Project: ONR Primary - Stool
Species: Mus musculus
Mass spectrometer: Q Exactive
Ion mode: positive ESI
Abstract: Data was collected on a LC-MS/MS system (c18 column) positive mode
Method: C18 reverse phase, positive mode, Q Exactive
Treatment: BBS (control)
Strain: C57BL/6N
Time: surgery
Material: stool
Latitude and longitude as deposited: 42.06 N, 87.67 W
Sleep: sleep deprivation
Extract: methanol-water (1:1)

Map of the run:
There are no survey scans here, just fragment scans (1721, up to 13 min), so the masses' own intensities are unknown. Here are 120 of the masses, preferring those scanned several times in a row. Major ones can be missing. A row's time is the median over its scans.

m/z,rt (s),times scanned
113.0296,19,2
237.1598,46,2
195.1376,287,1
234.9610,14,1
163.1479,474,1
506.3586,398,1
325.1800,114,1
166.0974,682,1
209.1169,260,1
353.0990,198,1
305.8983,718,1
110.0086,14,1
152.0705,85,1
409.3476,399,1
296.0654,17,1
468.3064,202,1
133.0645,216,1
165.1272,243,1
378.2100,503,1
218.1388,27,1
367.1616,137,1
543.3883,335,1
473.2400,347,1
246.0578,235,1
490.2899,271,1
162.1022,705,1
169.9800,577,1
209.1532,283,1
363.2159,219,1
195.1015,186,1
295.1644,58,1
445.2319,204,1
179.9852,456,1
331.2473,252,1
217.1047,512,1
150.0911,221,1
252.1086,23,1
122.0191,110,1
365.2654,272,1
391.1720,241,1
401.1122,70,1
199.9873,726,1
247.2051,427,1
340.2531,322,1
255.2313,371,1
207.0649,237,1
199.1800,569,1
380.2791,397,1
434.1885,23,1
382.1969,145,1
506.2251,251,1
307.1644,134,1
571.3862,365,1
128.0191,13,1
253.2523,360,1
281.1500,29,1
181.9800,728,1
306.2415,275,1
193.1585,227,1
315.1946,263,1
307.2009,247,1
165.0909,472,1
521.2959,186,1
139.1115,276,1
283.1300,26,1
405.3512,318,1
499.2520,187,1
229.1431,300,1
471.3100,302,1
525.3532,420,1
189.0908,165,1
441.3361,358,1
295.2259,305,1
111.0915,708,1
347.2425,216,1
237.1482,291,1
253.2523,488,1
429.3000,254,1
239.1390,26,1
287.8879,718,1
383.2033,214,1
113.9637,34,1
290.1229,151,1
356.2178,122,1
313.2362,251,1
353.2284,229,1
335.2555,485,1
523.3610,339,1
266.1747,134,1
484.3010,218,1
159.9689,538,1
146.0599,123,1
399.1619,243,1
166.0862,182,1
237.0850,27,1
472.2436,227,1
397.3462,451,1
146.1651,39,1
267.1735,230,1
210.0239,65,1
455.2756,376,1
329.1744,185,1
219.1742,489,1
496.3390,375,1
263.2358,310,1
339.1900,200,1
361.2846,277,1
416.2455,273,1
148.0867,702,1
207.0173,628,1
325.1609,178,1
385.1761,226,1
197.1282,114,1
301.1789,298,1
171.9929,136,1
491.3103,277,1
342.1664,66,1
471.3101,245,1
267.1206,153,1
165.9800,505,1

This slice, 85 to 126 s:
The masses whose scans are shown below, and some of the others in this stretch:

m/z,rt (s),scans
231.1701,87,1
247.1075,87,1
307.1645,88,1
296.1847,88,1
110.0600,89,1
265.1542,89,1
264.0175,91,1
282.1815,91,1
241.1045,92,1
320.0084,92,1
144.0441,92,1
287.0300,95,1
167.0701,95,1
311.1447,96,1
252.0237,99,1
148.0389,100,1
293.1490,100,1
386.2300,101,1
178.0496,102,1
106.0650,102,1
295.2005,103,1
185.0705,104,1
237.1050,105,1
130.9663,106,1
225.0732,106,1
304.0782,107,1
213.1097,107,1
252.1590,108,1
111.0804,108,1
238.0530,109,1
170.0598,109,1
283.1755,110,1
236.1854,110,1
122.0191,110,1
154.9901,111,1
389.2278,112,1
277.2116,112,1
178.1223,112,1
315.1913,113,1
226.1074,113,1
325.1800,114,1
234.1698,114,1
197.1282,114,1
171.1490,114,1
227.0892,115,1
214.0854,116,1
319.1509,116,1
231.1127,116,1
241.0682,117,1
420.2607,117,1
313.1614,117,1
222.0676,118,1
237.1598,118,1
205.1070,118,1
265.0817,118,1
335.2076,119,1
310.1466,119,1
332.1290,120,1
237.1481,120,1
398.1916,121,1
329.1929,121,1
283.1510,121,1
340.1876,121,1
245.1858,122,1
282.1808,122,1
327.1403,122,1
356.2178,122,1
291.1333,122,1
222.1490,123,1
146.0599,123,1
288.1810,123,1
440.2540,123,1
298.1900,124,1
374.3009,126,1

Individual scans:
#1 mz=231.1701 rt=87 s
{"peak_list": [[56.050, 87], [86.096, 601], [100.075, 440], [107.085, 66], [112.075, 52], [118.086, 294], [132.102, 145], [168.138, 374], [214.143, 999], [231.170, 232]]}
Tentatively 2-(5-aminopentanoylamino)-4-methylpentanoic acid, CC(C)CC(NC(=O)CCCCN)C(=O)O or a related isomer (C11H22N2O3, [M+H]+). Class: Carboxylic acids and derivatives.
Assigned peaks:
- m/z 56.050 C3H6N+
- m/z 86.096 C5H12N+
- m/z 100.075 C5H10NO+
- m/z 107.085 C8H11+
- m/z 112.075 C6H10NO+
- m/z 118.086 C5H12NO2+
- m/z 132.102 C6H14NO2+ (loss of C5H9NO)
- m/z 168.138 C10H18NO+ (loss of CH5NO2)
- m/z 214.143 C11H20NO3+ (loss of NH3)
- m/z 231.170 precursor

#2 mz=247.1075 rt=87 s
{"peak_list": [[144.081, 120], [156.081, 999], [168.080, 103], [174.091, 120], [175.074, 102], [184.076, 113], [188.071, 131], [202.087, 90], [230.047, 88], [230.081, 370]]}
Likely formula C13H14N2O3 ([M+H]+, ion C13H15N2O3+).
Chance of each structure for C13H14N2O3 [M+H]+:
- 36% O=C(O)C1Cc2c([nH]c3ccccc23)C(CO)N1
- 4% N-Acetyltryptophan, CC(=O)NC(Cc1c[nH]c2ccccc12)C(=O)O
- 60% none of these
Assigned peaks:
- m/z 144.081 C10H10N+
- m/z 156.081 C11H10N+ (loss of C2H5NO3)
- m/z 168.080 C12H10N+ (loss of CH5NO3)
- m/z 174.091 C11H12NO+ (loss of C2H3NO2)
- m/z 184.076 C12H10NO+ (loss of CH5NO2)
- m/z 188.071 C11H10NO2+ (loss of C2H5NO)
- m/z 230.081 C13H12NO3+ (loss of NH3)

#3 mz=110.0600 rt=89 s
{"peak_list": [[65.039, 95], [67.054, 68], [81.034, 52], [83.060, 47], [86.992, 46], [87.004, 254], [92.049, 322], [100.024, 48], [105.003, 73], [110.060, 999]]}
Likely formula C6H7NO ([M+H]+, ion C6H8NO+).
Assigned peaks:
- m/z 65.039 C5H5+ (loss of CH3NO)
- m/z 67.054 C5H7+ (loss of HNCO)
- m/z 81.034 C5H5O+ (loss of CH3N)
- m/z 92.049 C6H6N+ (loss of H2O)
- m/z 110.060 precursor

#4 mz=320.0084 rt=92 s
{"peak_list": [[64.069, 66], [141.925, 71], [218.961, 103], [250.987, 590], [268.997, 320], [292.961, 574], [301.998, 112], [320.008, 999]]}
Likely inorganic or metal-containing ion.

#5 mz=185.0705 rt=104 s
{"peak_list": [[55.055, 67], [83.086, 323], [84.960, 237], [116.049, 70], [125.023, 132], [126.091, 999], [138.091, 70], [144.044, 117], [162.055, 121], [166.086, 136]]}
Best ion formula, uncertain: C11H9N2O+. This ion alone may not settle the call. Some main peaks are unassigned, so the spectrum may be mixed.

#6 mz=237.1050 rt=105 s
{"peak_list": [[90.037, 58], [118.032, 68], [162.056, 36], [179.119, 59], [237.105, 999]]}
Best ion formula, uncertain: C12H17N2OS+.
Assigned peaks:
- m/z 90.037 C3H8NS+
- m/z 118.032 C4H8NOS+
- m/z 237.105 precursor

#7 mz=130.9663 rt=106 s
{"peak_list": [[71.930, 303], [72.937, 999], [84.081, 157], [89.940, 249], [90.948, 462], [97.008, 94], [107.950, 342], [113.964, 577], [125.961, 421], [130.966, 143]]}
Likely inorganic or metal-containing ion.

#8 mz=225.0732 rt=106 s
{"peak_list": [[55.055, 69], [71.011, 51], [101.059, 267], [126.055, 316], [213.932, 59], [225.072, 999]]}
Low-mass fragments fit 101.059 C5H9O2+, 55.055 C4H7+.

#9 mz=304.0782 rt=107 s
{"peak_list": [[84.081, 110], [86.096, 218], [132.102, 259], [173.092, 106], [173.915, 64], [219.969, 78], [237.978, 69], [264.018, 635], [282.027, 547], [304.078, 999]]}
Low-mass fragments fit 132.102 C6H14NO2+, 86.096 C5H12N+, 84.081 C5H10N+. Possible markers: 86.096 (leucine or isoleucine immonium), 84.081 (lysine or pipecolate immonium).

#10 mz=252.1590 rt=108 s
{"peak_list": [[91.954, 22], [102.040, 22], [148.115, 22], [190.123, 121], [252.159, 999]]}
Likely formula C14H21NO3 ([M+H]+, ion C14H22NO3+).
Assigned peaks:
- m/z 190.123 C12H16NO+ (loss of C2H6O2)
- m/z 252.159 precursor

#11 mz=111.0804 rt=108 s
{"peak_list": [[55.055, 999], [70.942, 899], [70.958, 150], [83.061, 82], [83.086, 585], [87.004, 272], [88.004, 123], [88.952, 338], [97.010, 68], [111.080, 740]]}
The ion is C7H11O+.

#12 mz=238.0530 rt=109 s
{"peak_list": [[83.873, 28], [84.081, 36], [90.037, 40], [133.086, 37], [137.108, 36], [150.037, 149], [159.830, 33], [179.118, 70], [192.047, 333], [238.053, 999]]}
Best ion formula, uncertain: C11H12NO3S+.
Assigned peaks:
- m/z 90.037 C3H8NS+
- m/z 150.037 C8H8NS+ (loss of C3H4O3)
- m/z 192.047 C10H10NOS+ (loss of CH2O2)
- m/z 238.053 precursor

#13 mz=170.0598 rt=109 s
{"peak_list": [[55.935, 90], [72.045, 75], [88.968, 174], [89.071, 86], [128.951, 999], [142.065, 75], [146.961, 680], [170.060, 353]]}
The ion is C11H8NO+. Some main peaks are unassigned, so the spectrum may be mixed.

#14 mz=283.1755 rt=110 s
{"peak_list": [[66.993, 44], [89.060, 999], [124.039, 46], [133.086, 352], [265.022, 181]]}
Tentatively Hexaethylene glycol, OCCOCCOCCOCCOCCOCCO (C12H26O7, [M+H]+). Class: Organooxygen compounds.
Chance of each structure for C12H26O7 [M+H]+:
- 62% Hexaethylene glycol, OCCOCCOCCOCCOCCOCCO
- 38% none of these
Assigned peaks:
- m/z 89.060 C4H9O2+
- m/z 133.086 C6H13O3+

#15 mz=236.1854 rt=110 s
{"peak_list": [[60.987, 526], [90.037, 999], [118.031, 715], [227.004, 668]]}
Best ion formula, uncertain: C11H26NO4+.

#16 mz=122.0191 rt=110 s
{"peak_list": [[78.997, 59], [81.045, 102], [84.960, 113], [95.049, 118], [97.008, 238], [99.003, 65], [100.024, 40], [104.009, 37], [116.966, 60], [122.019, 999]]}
Precursor loses H2O to 104.009.

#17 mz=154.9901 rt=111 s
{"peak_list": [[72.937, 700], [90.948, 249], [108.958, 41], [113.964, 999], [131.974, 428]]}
Likely inorganic or metal-containing ion.

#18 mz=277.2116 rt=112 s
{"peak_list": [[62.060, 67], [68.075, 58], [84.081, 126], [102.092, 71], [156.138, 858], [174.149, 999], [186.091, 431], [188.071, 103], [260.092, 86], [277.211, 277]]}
Best ion formula, uncertain: C13H29N2O4+.
Assigned peaks:
- m/z 62.060 C2H8NO+
- m/z 84.081 C5H10N+
- m/z 102.092 C5H12NO+
- m/z 156.138 C9H18NO+
- m/z 174.149 C9H20NO2+
- m/z 277.211 precursor

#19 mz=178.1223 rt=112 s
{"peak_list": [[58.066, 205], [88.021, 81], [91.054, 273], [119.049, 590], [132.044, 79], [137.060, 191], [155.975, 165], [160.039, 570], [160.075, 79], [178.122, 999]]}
Likely formula C11H15NO ([M+H]+, ion C11H16NO+).
Assigned peaks:
- m/z 58.066 C3H8N+
- m/z 91.054 C7H7+ (loss of C4H9NO)
- m/z 119.049 C8H7O+ (loss of C3H9N)
- m/z 178.122 precursor

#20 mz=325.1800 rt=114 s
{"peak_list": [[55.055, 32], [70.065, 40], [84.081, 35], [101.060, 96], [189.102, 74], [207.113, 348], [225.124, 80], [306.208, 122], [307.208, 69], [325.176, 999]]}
Low-mass fragments fit 101.060 C5H9O2+, 84.081 C5H10N+, 70.065 C4H8N+, 55.055 C4H7+.

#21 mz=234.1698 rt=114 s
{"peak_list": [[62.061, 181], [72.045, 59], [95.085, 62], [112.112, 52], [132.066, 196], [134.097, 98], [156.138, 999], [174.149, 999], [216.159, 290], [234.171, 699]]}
Likely formula C11H23NO4 ([M+H]+, ion C11H24NO4+).
Chance of each structure for C11H23NO4 [M+H]+:
- 10% CCCCCC(O)C(CC(=O)O)NCCO (in silico)
- 90% none of these
Assigned peaks:
- m/z 62.061 C2H8NO+
- m/z 72.045 C3H6NO+
- m/z 95.085 C7H11+
- m/z 112.112 C7H14N+
- m/z 132.066 C5H10NO3+
- m/z 134.097 C9H12N+
- m/z 156.138 C9H18NO+ (loss of C2H6O3)
- m/z 174.149 C9H20NO2+ (loss of C2H4O2)
- m/z 216.159 C11H22NO3+ (loss of H2O)
- m/z 234.171 precursor

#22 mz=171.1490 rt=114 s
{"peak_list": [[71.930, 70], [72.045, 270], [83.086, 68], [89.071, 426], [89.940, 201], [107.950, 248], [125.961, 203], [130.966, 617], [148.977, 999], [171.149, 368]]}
Best ion formula, uncertain: C9H19N2O+. Some main peaks are unassigned, so the spectrum may be mixed.

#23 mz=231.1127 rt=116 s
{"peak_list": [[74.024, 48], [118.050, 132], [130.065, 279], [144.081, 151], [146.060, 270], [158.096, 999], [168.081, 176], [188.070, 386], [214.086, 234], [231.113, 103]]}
Putatively Tetrahydroharman-3-carboxylic acid (C13H14N2O2, [M+H]+): CC1NC(C(=O)O)Cc2c1[nH]c1ccccc21 Stereochemistry is not determined. Class: Alkaloids and derivatives / Harmala alkaloids.
Assigned peaks:
- m/z 74.024 C2H4NO2+
- m/z 130.065 C9H8N+ indolylmethyl (quinolinium)
- m/z 144.081 C10H10N+ (loss of C3H5NO2)
- m/z 146.060 C9H8NO+ (loss of C4H7NO)
- m/z 158.096 C11H12N+ (loss of C2H3NO2)
- m/z 168.081 C12H10N+ (loss of CH5NO2)
- m/z 188.070 C11H10NO2+ (loss of C2H5N)
- m/z 214.086 C13H12NO2+ (loss of NH3)
- m/z 231.113 precursor

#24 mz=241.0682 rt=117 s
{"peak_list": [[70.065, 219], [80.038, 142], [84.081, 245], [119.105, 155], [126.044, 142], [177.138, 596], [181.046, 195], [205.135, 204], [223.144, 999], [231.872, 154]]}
Precursor loses C2H4O2 to 181.046. Low-mass fragments fit 70.065 C4H8N+. Possible markers: 70.065 (proline immonium).

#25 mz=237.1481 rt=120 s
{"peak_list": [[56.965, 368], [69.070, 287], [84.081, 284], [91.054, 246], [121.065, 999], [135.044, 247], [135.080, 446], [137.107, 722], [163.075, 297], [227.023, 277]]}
Low-mass fragments fit 135.080 C9H11O+, 121.065 C8H9O+, 91.054 C7H7+, 84.081 C5H10N+, 69.070 C5H9+. Possible markers: 91.054 (benzyl or tropylium), 84.081 (lysine or pipecolate immonium).

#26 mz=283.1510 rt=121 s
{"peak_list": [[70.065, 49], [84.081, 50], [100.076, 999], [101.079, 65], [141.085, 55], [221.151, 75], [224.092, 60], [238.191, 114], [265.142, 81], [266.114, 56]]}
Low-mass fragments fit 100.076 C5H10NO+.

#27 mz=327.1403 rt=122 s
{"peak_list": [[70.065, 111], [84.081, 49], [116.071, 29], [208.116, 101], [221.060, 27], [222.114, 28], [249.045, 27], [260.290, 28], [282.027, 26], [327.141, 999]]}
Low-mass fragments fit 116.071 C5H10NO2+, 84.081 C5H10N+, 70.065 C4H8N+. Possible markers: 84.081 (lysine or pipecolate immonium), 70.065 (proline immonium).

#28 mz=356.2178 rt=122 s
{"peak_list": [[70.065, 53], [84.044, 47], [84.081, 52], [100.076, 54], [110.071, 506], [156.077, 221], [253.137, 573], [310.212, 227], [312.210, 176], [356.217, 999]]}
Likely formula C17H29N3O5 ([M+H]+, ion C17H30N3O5+). Class: Carboxylic acids and derivatives. A better scan would help confirm this.
Assigned peaks:
- m/z 70.065 C4H8N+
- m/z 84.044 C4H6NO+
- m/z 84.081 C5H10N+
- m/z 100.076 C5H10NO+
- m/z 110.071 C5H8N3+
- m/z 156.077 C6H10N3O2+
- m/z 310.212 C16H28N3O3+ (loss of CH2O2)
- m/z 356.217 precursor

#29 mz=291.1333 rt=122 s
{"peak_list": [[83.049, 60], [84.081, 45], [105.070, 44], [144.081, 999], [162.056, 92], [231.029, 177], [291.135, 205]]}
Low-mass fragments fit 144.081 C10H10N+, 83.049 C5H7O+. Candidate ion formulas, none certain: C15H19N2O4+ 0.50.

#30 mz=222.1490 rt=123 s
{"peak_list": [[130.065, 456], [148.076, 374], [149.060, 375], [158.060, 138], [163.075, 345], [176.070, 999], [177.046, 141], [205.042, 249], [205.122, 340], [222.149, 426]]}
Best ion formula, uncertain: C13H20NO2+.

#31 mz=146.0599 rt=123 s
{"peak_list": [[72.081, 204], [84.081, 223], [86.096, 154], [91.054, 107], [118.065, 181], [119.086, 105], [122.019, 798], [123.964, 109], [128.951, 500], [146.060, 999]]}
The ion is C9H8NO+. A better scan would help confirm this. Some main peaks are unassigned, so the spectrum may be mixed.

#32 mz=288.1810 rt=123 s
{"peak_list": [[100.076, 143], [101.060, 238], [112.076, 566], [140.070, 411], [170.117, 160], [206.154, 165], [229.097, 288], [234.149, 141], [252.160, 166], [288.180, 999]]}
Likely formula C14H25NO5 ([M+H]+, ion C14H26NO5+). A better scan would help confirm this.
Assigned peaks:
- m/z 100.076 C5H10NO+
- m/z 101.060 C5H9O2+
- m/z 112.076 C6H10NO+
- m/z 140.070 C7H10NO2+
- m/z 170.117 C9H16NO2+
- m/z 206.154 C13H20NO+
- m/z 234.149 C14H20NO2+ (loss of 3 H2O)
- m/z 252.160 C14H22NO3+ (loss of 2 H2O)
- m/z 288.180 precursor

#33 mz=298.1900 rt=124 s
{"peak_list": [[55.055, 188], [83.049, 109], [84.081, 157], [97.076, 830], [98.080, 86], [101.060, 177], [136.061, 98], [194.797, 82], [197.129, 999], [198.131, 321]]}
Low-mass fragments fit 97.076 C5H9N2+, 84.081 C5H10N+, 83.049 C5H7O+, 55.055 C4H7+. Possible markers: 84.081 (lysine or pipecolate immonium).

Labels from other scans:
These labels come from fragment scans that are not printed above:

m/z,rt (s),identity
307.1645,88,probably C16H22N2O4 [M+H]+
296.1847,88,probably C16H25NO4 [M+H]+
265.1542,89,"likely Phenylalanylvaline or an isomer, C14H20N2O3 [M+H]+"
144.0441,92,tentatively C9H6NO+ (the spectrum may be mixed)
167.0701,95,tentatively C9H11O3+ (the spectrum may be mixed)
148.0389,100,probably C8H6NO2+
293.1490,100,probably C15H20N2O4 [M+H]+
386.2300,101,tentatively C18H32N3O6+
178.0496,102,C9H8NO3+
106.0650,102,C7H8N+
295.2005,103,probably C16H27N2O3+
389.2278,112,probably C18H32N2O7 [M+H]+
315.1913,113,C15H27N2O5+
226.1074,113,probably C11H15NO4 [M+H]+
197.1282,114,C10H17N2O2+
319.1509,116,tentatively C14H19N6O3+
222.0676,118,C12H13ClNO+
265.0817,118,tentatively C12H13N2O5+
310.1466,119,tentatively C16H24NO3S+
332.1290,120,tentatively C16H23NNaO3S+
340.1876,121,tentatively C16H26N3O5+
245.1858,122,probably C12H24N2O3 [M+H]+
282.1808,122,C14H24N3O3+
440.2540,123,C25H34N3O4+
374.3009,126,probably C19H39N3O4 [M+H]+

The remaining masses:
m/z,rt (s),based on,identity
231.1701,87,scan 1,"tentatively 2-(5-aminopentanoylamino)-4-methylpentanoic acid or an isomer, C11H22N2O3 [M+H]+"
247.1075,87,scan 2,probably C13H14N2O3 [M+H]+
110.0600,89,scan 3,probably C6H7NO [M+H]+
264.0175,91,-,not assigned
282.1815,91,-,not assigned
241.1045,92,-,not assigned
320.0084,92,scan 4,probably an inorganic or metal-containing ion
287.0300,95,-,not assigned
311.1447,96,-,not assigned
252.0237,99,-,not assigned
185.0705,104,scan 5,tentatively C11H9N2O+ (the spectrum may be mixed)
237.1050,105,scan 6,tentatively C12H17N2OS+
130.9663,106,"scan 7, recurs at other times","probably an inorganic or metal-containing ion (perhaps background, or a peak's tail)"
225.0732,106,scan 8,not assigned
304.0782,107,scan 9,not assigned
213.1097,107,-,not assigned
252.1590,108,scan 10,probably C14H21NO3 [M+H]+
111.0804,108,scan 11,probably C7H11O+
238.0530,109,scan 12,tentatively C11H12NO3S+
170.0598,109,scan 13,probably C11H8NO+ (the spectrum may be mixed)
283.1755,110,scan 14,"tentatively Hexaethylene glycol, C12H26O7 [M+H]+, usually a lab contaminant"
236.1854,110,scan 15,tentatively C11H26NO4+
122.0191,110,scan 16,not assigned
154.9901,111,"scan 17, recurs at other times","probably an inorganic or metal-containing ion (perhaps background, or a peak's tail)"
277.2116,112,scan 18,tentatively C13H29N2O4+
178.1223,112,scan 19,probably C11H15NO [M+H]+
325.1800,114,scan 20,not assigned
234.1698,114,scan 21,probably C11H23NO4 [M+H]+
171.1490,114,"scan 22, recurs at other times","tentatively C9H19N2O+ (the spectrum may be mixed) (perhaps background, or a peak's tail)"
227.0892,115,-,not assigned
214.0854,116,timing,probably [M+H-NH3]+ of the molecule that gives 231.1127 (putatively Tetrahydroharman-3-carboxylic acid)
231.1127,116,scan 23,"putatively Tetrahydroharman-3-carboxylic acid, C13H14N2O2 [M+H]+"
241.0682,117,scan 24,not assigned
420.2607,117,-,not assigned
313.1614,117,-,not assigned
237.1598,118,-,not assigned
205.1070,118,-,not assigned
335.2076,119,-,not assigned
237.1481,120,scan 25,not assigned
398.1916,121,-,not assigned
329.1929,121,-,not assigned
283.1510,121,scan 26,not assigned
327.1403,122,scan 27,not assigned
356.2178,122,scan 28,probably C17H29N3O5 [M+H]+
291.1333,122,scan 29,not assigned
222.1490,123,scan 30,tentatively C13H20NO2+
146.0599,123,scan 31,probably C9H8NO+ (the spectrum may be mixed)
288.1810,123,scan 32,probably C14H25NO5 [M+H]+
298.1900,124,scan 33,not assigned

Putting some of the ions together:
- At 116 s, 2 masses probably come from one molecule, putatively Tetrahydroharman-3-carboxylic acid (C13H14N2O2): 231.1127 [M+H]+ and 214.0854 [M+H-NH3]+.